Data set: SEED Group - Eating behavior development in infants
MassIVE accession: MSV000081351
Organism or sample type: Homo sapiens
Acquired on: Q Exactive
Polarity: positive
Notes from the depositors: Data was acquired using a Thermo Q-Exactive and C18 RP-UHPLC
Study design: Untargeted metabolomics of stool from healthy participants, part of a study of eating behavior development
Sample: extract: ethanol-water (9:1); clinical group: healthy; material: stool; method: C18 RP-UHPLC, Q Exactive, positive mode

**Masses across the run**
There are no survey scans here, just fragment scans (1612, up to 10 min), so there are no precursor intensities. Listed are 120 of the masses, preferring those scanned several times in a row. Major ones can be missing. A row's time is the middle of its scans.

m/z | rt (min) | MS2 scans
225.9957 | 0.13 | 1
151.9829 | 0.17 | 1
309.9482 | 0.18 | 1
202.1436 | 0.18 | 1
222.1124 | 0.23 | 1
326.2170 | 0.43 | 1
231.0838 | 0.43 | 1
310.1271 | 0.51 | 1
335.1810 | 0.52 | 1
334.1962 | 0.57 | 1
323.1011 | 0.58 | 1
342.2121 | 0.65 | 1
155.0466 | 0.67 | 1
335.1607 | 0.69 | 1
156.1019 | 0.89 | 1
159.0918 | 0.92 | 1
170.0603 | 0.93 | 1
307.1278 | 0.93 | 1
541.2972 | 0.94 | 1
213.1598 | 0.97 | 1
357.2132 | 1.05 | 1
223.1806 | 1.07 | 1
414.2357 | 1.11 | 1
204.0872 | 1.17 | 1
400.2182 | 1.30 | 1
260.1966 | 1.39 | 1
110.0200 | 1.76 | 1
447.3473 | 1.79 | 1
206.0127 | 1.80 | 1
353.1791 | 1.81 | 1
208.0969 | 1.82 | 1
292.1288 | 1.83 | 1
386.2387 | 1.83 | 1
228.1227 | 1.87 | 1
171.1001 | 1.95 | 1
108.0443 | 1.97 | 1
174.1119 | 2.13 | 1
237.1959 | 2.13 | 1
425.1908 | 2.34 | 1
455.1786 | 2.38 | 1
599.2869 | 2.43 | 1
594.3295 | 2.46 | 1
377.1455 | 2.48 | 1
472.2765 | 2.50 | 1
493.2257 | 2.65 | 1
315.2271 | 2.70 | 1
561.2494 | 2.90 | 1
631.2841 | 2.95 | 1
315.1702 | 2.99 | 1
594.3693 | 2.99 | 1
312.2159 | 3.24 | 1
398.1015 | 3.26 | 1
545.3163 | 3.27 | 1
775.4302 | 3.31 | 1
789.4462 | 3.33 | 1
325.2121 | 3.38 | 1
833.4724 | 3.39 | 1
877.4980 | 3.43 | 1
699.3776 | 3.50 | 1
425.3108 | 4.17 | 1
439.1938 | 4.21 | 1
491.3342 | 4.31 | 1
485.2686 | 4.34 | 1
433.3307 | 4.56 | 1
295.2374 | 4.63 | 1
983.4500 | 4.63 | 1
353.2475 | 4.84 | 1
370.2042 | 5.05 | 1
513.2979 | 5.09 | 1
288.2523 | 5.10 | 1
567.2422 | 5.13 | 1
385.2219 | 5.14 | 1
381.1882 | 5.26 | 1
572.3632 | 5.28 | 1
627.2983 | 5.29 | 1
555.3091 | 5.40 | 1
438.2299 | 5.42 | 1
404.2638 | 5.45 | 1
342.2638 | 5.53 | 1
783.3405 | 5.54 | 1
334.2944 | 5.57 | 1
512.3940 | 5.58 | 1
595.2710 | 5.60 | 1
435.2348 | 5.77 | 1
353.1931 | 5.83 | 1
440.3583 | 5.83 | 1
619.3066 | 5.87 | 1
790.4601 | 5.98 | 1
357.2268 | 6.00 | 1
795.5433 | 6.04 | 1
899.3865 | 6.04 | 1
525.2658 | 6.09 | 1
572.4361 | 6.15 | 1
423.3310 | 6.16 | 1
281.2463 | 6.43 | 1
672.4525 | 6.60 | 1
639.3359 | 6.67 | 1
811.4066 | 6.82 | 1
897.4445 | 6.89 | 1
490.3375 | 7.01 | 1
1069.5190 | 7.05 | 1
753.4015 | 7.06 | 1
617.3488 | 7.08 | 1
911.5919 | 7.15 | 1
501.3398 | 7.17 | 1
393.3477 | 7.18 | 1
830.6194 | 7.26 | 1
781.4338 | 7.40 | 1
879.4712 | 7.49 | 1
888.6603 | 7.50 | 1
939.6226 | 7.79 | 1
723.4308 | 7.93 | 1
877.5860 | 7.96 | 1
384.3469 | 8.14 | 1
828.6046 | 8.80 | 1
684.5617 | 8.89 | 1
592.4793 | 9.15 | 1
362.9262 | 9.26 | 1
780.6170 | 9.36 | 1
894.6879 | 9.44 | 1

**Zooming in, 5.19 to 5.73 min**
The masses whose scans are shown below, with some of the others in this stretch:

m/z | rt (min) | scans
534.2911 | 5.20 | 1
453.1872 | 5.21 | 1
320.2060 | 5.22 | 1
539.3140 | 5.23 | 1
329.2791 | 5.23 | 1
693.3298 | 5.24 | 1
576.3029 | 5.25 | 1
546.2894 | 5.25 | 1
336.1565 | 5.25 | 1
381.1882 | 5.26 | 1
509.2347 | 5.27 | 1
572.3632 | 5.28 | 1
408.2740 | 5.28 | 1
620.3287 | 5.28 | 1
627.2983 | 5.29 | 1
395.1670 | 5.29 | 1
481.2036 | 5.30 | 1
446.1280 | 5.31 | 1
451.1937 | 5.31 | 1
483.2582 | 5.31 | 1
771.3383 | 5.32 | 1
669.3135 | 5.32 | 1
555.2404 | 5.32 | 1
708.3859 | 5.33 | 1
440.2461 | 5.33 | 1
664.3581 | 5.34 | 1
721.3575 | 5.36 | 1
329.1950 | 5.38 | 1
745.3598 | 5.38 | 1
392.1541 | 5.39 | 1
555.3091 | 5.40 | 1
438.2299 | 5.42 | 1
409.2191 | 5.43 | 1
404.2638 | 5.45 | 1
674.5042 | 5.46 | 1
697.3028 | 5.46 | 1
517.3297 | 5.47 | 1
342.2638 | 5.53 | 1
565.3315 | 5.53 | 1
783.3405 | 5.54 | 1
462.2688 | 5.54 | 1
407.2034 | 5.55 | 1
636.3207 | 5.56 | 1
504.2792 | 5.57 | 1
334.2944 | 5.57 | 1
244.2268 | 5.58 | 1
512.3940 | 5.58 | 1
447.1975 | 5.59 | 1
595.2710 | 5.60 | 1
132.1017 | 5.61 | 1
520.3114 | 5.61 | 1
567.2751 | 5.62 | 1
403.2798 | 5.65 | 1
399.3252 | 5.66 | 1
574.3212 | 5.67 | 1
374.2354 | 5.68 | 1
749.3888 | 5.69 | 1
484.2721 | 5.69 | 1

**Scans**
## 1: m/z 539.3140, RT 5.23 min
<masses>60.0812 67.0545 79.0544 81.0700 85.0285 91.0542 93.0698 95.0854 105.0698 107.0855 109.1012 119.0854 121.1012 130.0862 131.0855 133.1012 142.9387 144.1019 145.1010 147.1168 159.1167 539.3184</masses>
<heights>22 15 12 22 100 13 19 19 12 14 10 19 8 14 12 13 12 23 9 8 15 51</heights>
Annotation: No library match. Candidate ion formulas, none certain: C28H47N2O6S+ 0.61. Assuming C28H47N2O6S+: fragments: 159.1167 C12H15+, 147.1168 C11H15+, 145.1010 C11H13+, 144.1019 C7H14NO2+, 131.0855 C10H11+, 130.0862 C6H12NO2+, 121.1012 C9H13+, 119.0854 C9H11+, 109.1012 C8H13+, 107.0855 C8H11+, 105.0698 C8H9+, 95.0854 C7H11+, 93.0698 C7H9+, 91.0542 C7H7+, 85.0285 C4H5O2+, 81.0700 C6H9+, 79.0544 C6H7+, 67.0545 C5H7+, 60.0812 C3H10N+.

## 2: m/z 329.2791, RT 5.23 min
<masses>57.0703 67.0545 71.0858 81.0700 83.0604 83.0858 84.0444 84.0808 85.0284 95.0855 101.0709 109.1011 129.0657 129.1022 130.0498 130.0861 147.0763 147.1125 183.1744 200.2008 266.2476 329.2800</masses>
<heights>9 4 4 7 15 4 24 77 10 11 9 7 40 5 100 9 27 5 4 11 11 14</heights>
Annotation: C18H37N2O3+; most likely C18H36N2O3 as [M+H]+. No structure assigned. (p = 0.76).
Ranked candidates for C18H36N2O3 [M+H]+: Lauroyl Lysine, CCCCCCCCCCCC(=O)NCCCCC(N)C(=O)O (0.14); Lys-C12:0, CCCCCCCCCCCC(=O)NC(CCCCN)C(=O)O (0.06); other (0.80)
Assigned peaks: 329.2800 C18H37N2O3+ (precursor); 266.2476 C17H32NO+; 200.2008 C12H26NO+; 183.1744 C12H23O+; 147.1125 C6H15N2O2+; 147.0763 C5H11N2O3+; 130.0861 C6H12NO2+; 130.0498 C5H8NO3+; 129.1022 C6H13N2O+; 129.0657 C5H9N2O2+; 109.1011 C8H13+; 101.0709 C4H9N2O+; 95.0855 C7H11+; 85.0284 C4H5O2+; 84.0808 C5H10N+; 84.0444 C4H6NO+; 83.0858 C6H11+; 83.0604 C4H7N2+; 81.0700 C6H9+; 71.0858 C5H11+; 67.0545 C5H7+; 57.0703 C4H9+

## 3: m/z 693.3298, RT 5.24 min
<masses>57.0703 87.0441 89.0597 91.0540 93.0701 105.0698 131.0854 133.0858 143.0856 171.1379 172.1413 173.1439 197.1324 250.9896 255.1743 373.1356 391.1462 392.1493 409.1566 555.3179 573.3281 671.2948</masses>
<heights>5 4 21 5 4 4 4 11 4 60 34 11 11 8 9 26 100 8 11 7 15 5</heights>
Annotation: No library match. No confident formula. Small ions: 171.1379 C10H19O2+, 89.0597 C4H9O2+. Possible markers: 89.0597 (polyethylene glycol unit).

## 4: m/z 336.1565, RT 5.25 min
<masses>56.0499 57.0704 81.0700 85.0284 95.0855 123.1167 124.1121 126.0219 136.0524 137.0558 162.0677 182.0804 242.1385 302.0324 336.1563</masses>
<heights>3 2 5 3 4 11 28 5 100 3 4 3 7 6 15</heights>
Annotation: Tentative composition C15H27ClNO5+. (p = 0.50).
Ranked candidates for C15H26ClNO5 [M+H]+: CC1(C)CC(OC(=O)CCC(=O)O)CC(C)(C)N1OCCCl (in silico) (0.15); other (0.85)
Assigned peaks: 336.1563 C15H27ClNO5+ (precursor); 242.1385 C12H20NO4+; 136.0524 C5H11ClNO+; 124.1121 C8H14N+; 123.1167 C9H15+; 81.0700 C6H9+

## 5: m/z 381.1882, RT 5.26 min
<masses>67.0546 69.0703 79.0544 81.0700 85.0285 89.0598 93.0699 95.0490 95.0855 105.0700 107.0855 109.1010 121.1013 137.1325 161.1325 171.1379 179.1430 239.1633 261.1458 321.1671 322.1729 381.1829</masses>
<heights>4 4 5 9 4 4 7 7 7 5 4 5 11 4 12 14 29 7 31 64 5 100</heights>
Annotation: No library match. Candidate ion formulas, none certain: C18H30NaO7+ 0.22. Losses from the precursor: C2H4O2 to 321.1671. Small ions: 171.1379 C10H19O2+, 161.1325 C12H17+, 137.1325 C10H17+, 121.1013 C9H13+, 109.1010 C8H13+, 107.0855 C8H11+, 105.0700 C8H9+, 95.0855 C7H11+, 95.0490 C6H7O+, 93.0699 C7H9+, 89.0598 C4H9O2+, 85.0285 C4H5O2+, 81.0700 C6H9+, 79.0544 C6H7+, 69.0703 C5H9+, 67.0546 C5H7+.

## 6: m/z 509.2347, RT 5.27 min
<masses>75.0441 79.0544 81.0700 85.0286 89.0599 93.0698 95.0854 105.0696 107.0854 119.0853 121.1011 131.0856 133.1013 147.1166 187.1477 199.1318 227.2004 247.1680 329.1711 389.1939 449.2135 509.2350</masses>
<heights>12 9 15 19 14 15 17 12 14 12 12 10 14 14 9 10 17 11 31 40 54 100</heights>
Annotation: C24H38NaO10+; most likely C24H38O10 as [M+Na]+. No structure assigned. (p = 0.89).
Assigned peaks: 509.2350 C24H38NaO10+ (precursor); 449.2135 C22H34NaO8+; 329.1711 C18H26NaO4+; 247.1680 C16H23O2+; 227.2004 C14H27O2+; 199.1318 C11H19O3+; 187.1477 C14H19+; 147.1166 C11H15+; 131.0856 C10H11+; 121.1011 C9H13+; 119.0853 C9H11+; 107.0854 C8H11+; 105.0696 C8H9+; 95.0854 C7H11+; 93.0698 C7H9+; 89.0599 C4H9O2+; 85.0286 C4H5O2+; 81.0700 C6H9+; 79.0544 C6H7+; 75.0441 C3H7O2+

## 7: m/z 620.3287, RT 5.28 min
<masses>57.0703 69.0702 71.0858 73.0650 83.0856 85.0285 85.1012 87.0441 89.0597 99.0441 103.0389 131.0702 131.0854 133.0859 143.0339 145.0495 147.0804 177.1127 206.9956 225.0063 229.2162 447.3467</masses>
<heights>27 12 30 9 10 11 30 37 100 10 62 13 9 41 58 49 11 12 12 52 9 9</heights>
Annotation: C26H54NO13S+; most likely C26H50O13S as [M+NH4]+. No structure assigned. This scan alone may not settle the call. (p = 0.79).
Assigned peaks: 229.2162 C14H29O2+; 225.0063 C6H9O7S+; 206.9956 C6H7O6S+; 177.1127 C8H17O4+; 147.0804 C10H11O+; 145.0495 C6H9O4+; 143.0339 C6H7O4+; 131.0854 C10H11+; 131.0702 C6H11O3+; 103.0389 C4H7O3+; 99.0441 C5H7O2+; 89.0597 C4H9O2+; 87.0441 C4H7O2+; 85.1012 C6H13+; 85.0285 C4H5O2+; 83.0856 C6H11+; 73.0650 C4H9O+; 71.0858 C5H11+; 69.0702 C5H9+; 57.0703 C4H9+

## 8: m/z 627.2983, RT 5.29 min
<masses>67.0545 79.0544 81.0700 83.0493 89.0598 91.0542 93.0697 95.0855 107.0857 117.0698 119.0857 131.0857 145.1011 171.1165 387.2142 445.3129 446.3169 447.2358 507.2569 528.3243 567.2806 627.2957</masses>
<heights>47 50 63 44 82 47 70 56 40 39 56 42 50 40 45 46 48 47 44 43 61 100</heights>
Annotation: C29H48NaO13+; most likely C29H48O13 as [M+Na]+. No structure assigned. Another ion of the same compound would help confirm this. (p = 0.71).
Assigned peaks: 627.2957 C29H48NaO13+ (precursor); 567.2806 C29H43O11+; 447.2358 C23H36NaO7+; 387.2142 C21H32NaO5+; 171.1165 C13H15+; 145.1011 C11H13+; 131.0857 C10H11+; 119.0857 C9H11+; 117.0698 C9H9+; 107.0857 C8H11+; 95.0855 C7H11+; 93.0697 C7H9+; 91.0542 C7H7+; 89.0598 C4H9O2+; 83.0493 C5H7O+; 81.0700 C6H9+; 79.0544 C6H7+; 67.0545 C5H7+

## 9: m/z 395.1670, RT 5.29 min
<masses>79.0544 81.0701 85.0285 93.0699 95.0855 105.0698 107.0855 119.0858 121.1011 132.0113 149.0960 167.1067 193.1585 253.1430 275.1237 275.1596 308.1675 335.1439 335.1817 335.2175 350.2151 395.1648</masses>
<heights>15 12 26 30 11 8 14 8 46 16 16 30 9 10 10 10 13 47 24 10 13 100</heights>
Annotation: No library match. Candidate ion formulas, none certain: C15H27N2O10+ 0.11. Small ions: 149.0960 C10H13O+, 121.1011 C9H13+, 119.0858 C9H11+, 107.0855 C8H11+, 105.0698 C8H9+, 95.0855 C7H11+, 93.0699 C7H9+, 85.0285 C4H5O2+, 81.0701 C6H9+, 79.0544 C6H7+.

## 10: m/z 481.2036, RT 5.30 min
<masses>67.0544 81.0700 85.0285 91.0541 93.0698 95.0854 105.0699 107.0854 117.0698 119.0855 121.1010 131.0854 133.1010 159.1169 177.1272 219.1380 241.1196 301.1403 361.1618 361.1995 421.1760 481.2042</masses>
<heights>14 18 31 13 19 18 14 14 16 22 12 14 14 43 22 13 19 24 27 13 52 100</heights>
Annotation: C22H34NaO10+; most likely C22H34O10 as [M+Na]+. No structure assigned. (p = 0.80).
Assigned peaks: 481.2042 C22H34NaO10+ (precursor); 361.1618 C18H26NaO6+; 301.1403 C16H22NaO4+; 241.1196 C14H18NaO2+; 219.1380 C14H19O2+; 177.1272 C12H17O+; 159.1169 C12H15+; 131.0854 C10H11+; 121.1010 C9H13+; 119.0855 C9H11+; 117.0698 C9H9+; 107.0854 C8H11+; 105.0699 C8H9+; 95.0854 C7H11+; 93.0698 C7H9+; 91.0541 C7H7+; 85.0285 C4H5O2+; 81.0700 C6H9+; 67.0544 C5H7+

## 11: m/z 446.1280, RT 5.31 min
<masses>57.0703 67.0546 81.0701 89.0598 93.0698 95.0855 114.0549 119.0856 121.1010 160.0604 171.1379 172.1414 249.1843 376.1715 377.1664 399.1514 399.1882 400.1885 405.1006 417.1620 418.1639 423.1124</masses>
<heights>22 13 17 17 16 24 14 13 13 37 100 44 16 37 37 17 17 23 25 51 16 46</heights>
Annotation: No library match. No confident formula. Small ions: 171.1379 C10H19O2+, 121.1010 C9H13+, 119.0856 C9H11+, 114.0549 C5H8NO2+, 95.0855 C7H11+, 93.0698 C7H9+, 89.0598 C4H9O2+, 81.0701 C6H9+, 67.0546 C5H7+, 57.0703 C4H9+. Possible markers: 89.0598 (polyethylene glycol unit).

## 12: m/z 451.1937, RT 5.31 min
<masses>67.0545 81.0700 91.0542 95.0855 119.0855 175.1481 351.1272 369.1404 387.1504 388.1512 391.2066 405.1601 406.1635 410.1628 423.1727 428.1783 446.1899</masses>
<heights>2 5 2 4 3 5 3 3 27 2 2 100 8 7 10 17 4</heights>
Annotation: Tentative composition C21H32NaO9+. Another ion of the same compound would help confirm this. Some main peaks are unassigned, so the spectrum may be mixed.

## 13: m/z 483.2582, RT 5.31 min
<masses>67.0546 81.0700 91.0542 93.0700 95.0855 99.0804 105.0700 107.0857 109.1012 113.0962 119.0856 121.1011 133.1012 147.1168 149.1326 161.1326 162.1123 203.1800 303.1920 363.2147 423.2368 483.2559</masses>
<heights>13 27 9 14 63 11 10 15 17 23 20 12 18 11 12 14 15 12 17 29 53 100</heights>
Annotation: Tentative composition C23H40NaO9+. (p = 0.59).
Assigned peaks: 483.2559 C23H40NaO9+ (precursor); 303.1920 C17H28NaO3+; 203.1800 C15H23+; 161.1326 C12H17+; 149.1326 C11H17+; 147.1168 C11H15+; 121.1011 C9H13+; 119.0856 C9H11+; 113.0962 C7H13O+; 109.1012 C8H13+; 107.0857 C8H11+; 105.0700 C8H9+; 99.0804 C6H11O+; 95.0855 C7H11+; 93.0700 C7H9+; 91.0542 C7H7+; 81.0700 C6H9+; 67.0546 C5H7+

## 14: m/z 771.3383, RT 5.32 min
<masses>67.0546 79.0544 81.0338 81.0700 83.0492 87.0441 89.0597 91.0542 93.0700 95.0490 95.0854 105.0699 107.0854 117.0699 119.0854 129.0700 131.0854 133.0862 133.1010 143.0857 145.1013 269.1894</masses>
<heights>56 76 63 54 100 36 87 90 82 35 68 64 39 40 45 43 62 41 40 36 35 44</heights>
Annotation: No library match. No confident formula. Small ions: 145.1013 C11H13+, 143.0857 C11H11+, 131.0854 C10H11+, 129.0700 C10H9+, 119.0854 C9H11+, 117.0699 C9H9+, 107.0854 C8H11+, 105.0699 C8H9+, 95.0854 C7H11+, 95.0490 C6H7O+, 93.0700 C7H9+, 91.0542 C7H7+, 89.0597 C4H9O2+, 87.0441 C4H7O2+, 83.0492 C5H7O+, 81.0700 C6H9+, 81.0338 C5H5O+, 79.0544 C6H7+, 67.0546 C5H7+. Possible markers: 91.0542 (benzyl or tropylium), 89.0597 (polyethylene glycol unit).

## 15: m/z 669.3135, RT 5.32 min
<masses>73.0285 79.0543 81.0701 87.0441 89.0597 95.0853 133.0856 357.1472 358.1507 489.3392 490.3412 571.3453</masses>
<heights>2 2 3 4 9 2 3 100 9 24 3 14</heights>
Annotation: C28H54NaO14S+; most likely C28H54O14S as [M+Na]+. No structure assigned. Another ion of the same compound would help confirm this. (p = 0.84).
Assigned peaks: 571.3453 C28H52NaO10+; 489.3392 C24H50NaO8+; 89.0597 C4H9O2+; 87.0441 C4H7O2+

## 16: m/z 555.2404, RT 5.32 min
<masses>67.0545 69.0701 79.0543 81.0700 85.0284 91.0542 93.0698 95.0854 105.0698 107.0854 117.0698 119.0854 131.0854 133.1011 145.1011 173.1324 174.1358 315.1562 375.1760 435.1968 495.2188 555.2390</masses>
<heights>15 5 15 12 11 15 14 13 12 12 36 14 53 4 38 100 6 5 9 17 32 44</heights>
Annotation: C25H40NaO12+; most likely C25H40O12 as [M+Na]+. No structure assigned. Another ion of the same compound would help confirm this. (p = 0.73).
Assigned peaks: 555.2390 C25H40NaO12+ (precursor); 495.2188 C23H36NaO10+; 435.1968 C21H32NaO8+; 375.1760 C19H28NaO6+; 315.1562 C17H24NaO4+; 173.1324 C13H17+; 145.1011 C11H13+; 131.0854 C10H11+; 119.0854 C9H11+; 117.0698 C9H9+; 107.0854 C8H11+; 105.0698 C8H9+; 95.0854 C7H11+; 93.0698 C7H9+; 91.0542 C7H7+; 85.0284 C4H5O2+; 81.0700 C6H9+; 79.0543 C6H7+; 69.0701 C5H9+; 67.0545 C5H7+

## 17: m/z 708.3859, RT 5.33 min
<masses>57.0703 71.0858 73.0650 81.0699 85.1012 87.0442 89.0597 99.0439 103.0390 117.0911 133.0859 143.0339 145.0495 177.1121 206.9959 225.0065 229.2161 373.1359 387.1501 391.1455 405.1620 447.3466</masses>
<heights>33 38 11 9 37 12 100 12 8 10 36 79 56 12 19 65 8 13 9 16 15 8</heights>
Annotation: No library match. No confident formula. Small ions: 117.0911 C6H13O2+, 103.0390 C4H7O3+, 99.0439 C5H7O2+, 89.0597 C4H9O2+, 87.0442 C4H7O2+, 85.1012 C6H13+, 81.0699 C6H9+, 73.0650 C4H9O+, 71.0858 C5H11+, 57.0703 C4H9+. Possible markers: 89.0597 (polyethylene glycol unit).

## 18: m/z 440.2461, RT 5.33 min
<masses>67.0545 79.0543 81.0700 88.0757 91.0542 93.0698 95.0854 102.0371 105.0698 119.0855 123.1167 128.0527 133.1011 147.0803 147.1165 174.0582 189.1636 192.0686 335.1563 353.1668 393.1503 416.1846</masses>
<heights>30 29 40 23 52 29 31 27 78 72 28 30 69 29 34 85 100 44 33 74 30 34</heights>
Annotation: C23H38NO5S+; most likely C23H37NO5S as [M+H]+. No structure assigned. (p = 0.85).
Ranked candidates for C23H37NO5S [M+H]+: LTE4, CCCCCC=CCC=CC=CC=CC(SCC(N)C(=O)O)C(O)CCCC(=O)O (0.27); other (0.73)
Assigned peaks: 353.1668 C18H27NO4S+•; 335.1563 C18H25NO3S+•; 192.0686 C7H14NO3S+; 189.1636 C14H21+; 174.0582 C7H12NO2S+; 147.1165 C11H15+; 147.0803 C10H11O+; 128.0527 C6H10NS+; 123.1167 C9H15+; 119.0855 C9H11+; 105.0698 C8H9+; 102.0371 C4H8NS+; 95.0854 C7H11+; 93.0698 C7H9+; 91.0542 C7H7+; 88.0757 C4H10NO+; 81.0700 C6H9+; 79.0543 C6H7+; 67.0545 C5H7+

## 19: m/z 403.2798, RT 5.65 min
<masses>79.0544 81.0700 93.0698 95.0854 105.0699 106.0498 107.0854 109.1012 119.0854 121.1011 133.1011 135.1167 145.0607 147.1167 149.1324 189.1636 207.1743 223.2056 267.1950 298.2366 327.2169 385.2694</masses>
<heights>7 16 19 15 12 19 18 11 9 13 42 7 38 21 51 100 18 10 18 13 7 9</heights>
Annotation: C20H39N2O6+; most likely C20H38N2O6 as [M+H]+. No structure assigned. (p = 0.99). Likely class: Carboxylic acids and derivatives.
Ranked candidates for C20H38N2O6 [M+H]+: CC(C)CCCCCCCCCC(O)CC(=O)NCC(=O)NC(CO)C(=O)O (in silico) (0.11); CCCCCCCCCCCCC(O)CC(=O)NCC(=O)NC(CO)C(=O)O (in silico) (0.05); other (0.84)
Assigned peaks: 385.2694 C20H37N2O5+; 327.2169 C18H31O5+; 298.2366 C17H32NO3+; 267.1950 C16H27O3+; 223.2056 C15H27O+; 207.1743 C14H23O+; 189.1636 C14H21+; 149.1324 C11H17+; 147.1167 C11H15+; 145.0607 C5H9N2O3+; 135.1167 C10H15+; 121.1011 C9H13+; 119.0854 C9H11+; 109.1012 C8H13+; 107.0854 C8H11+; 106.0498 C3H8NO3+; 105.0699 C8H9+; 95.0854 C7H11+; 93.0698 C7H9+; 81.0700 C6H9+; 79.0544 C6H7+

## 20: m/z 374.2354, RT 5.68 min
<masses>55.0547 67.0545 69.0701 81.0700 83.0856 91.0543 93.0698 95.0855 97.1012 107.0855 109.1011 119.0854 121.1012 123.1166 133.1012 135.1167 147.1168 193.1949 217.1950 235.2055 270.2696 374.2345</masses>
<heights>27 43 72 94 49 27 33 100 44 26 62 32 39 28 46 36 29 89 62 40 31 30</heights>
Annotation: C19H36NO4S+; most likely C19H35NO4S as [M+H]+. No structure assigned. (p = 0.82).
Ranked candidates for C19H35NO4S [M+H]+: CCCCCCC=CCCCCCC(CC(=O)O)SCC(N)C(=O)O (in silico) (0.10); other (0.90)
Assigned peaks: 374.2345 C19H36NO4S+ (precursor); 235.2055 C16H27O+; 217.1950 C16H25+; 193.1949 C14H25+; 147.1168 C11H15+; 135.1167 C10H15+; 123.1166 C9H15+; 121.1012 C9H13+; 119.0854 C9H11+; 109.1011 C8H13+; 107.0855 C8H11+; 97.1012 C7H13+; 95.0855 C7H11+; 93.0698 C7H9+; 91.0543 C7H7+; 83.0856 C6H11+; 81.0700 C6H9+; 69.0701 C5H9+; 67.0545 C5H7+; 55.0547 C4H7+

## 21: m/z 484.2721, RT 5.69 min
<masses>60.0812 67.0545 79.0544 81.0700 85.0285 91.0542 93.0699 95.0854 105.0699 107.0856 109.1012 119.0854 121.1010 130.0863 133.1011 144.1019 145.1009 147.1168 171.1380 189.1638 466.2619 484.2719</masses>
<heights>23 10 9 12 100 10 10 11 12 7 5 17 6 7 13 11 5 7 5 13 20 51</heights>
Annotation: Level 4: C25H42NO6S+.
Assigned peaks: 484.2719 C25H42NO6S+ (precursor); 466.2619 C25H40NO5S+; 189.1638 C14H21+; 171.1380 C10H19O2+; 147.1168 C11H15+; 145.1009 C11H13+; 144.1019 C7H14NO2+; 130.0863 C6H12NO2+; 121.1010 C9H13+; 119.0854 C9H11+; 109.1012 C8H13+; 107.0856 C8H11+; 105.0699 C8H9+; 95.0854 C7H11+; 93.0699 C7H9+; 91.0542 C7H7+; 85.0285 C4H5O2+; 81.0700 C6H9+; 79.0544 C6H7+; 67.0545 C5H7+; 60.0812 C3H10N+

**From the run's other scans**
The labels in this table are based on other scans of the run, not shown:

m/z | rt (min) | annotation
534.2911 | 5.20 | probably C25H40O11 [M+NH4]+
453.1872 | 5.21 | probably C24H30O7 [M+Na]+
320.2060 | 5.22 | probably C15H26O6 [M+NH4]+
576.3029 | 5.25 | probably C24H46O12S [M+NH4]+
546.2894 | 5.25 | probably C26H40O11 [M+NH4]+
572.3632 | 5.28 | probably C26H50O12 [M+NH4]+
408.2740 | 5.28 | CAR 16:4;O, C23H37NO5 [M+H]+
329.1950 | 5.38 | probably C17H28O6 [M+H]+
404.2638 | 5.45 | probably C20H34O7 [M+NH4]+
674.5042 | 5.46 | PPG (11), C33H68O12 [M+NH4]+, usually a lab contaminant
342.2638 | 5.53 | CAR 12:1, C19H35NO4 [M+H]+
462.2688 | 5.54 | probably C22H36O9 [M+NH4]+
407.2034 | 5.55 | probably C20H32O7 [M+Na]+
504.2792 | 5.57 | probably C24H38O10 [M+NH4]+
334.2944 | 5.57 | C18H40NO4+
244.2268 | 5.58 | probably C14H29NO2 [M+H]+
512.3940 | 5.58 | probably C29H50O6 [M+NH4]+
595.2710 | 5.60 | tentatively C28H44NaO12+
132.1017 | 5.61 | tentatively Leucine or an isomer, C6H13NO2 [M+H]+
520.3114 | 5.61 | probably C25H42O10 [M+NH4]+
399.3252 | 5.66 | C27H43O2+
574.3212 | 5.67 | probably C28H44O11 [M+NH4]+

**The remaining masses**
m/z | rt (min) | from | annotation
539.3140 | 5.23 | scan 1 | unassigned
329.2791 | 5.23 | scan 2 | probably C18H36N2O3 [M+H]+
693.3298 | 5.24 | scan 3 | unassigned
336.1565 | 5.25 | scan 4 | tentatively C15H27ClNO5+
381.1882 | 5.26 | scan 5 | unassigned
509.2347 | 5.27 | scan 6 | probably C24H38O10 [M+Na]+
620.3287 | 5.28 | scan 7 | probably C26H50O13S [M+NH4]+
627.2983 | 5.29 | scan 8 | probably C29H48O13 [M+Na]+
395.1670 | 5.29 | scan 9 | unassigned
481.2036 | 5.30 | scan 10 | probably C22H34O10 [M+Na]+
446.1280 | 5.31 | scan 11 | unassigned
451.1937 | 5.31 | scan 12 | tentatively C21H32NaO9+ (the spectrum may be mixed)
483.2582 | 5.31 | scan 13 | tentatively C23H40NaO9+
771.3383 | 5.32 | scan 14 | unassigned
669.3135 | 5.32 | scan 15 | probably C28H54O14S [M+Na]+
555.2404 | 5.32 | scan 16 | probably C25H40O12 [M+Na]+
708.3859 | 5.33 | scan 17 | unassigned
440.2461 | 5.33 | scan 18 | probably C23H37NO5S [M+H]+
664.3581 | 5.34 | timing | probably [M+NH4]+ of the molecule that gives 669.3135 (C28H54O14S)
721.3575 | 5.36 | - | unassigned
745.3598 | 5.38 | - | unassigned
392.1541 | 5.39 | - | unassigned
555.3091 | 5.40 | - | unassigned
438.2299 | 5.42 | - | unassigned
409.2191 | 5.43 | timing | probably [M+Na]+ of the molecule that gives 404.2638 (C20H34O7)
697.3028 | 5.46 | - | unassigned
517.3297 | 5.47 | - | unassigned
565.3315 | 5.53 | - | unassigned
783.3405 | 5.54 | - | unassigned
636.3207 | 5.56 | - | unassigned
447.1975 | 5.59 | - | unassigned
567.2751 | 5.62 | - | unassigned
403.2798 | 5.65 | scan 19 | probably C20H38N2O6 [M+H]+
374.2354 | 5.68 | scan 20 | probably C19H35NO4S [M+H]+
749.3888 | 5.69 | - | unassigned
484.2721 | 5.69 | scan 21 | C25H42NO6S+

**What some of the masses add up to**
- At 5.32 min, 2 masses probably come from one molecule, C28H54O14S: 669.3135 [M+Na]+ and 664.3581 [M+NH4]+.
- At 5.45 min, 2 masses probably come from one molecule, C20H34O7: 404.2638 [M+NH4]+ and 409.2191 [M+Na]+.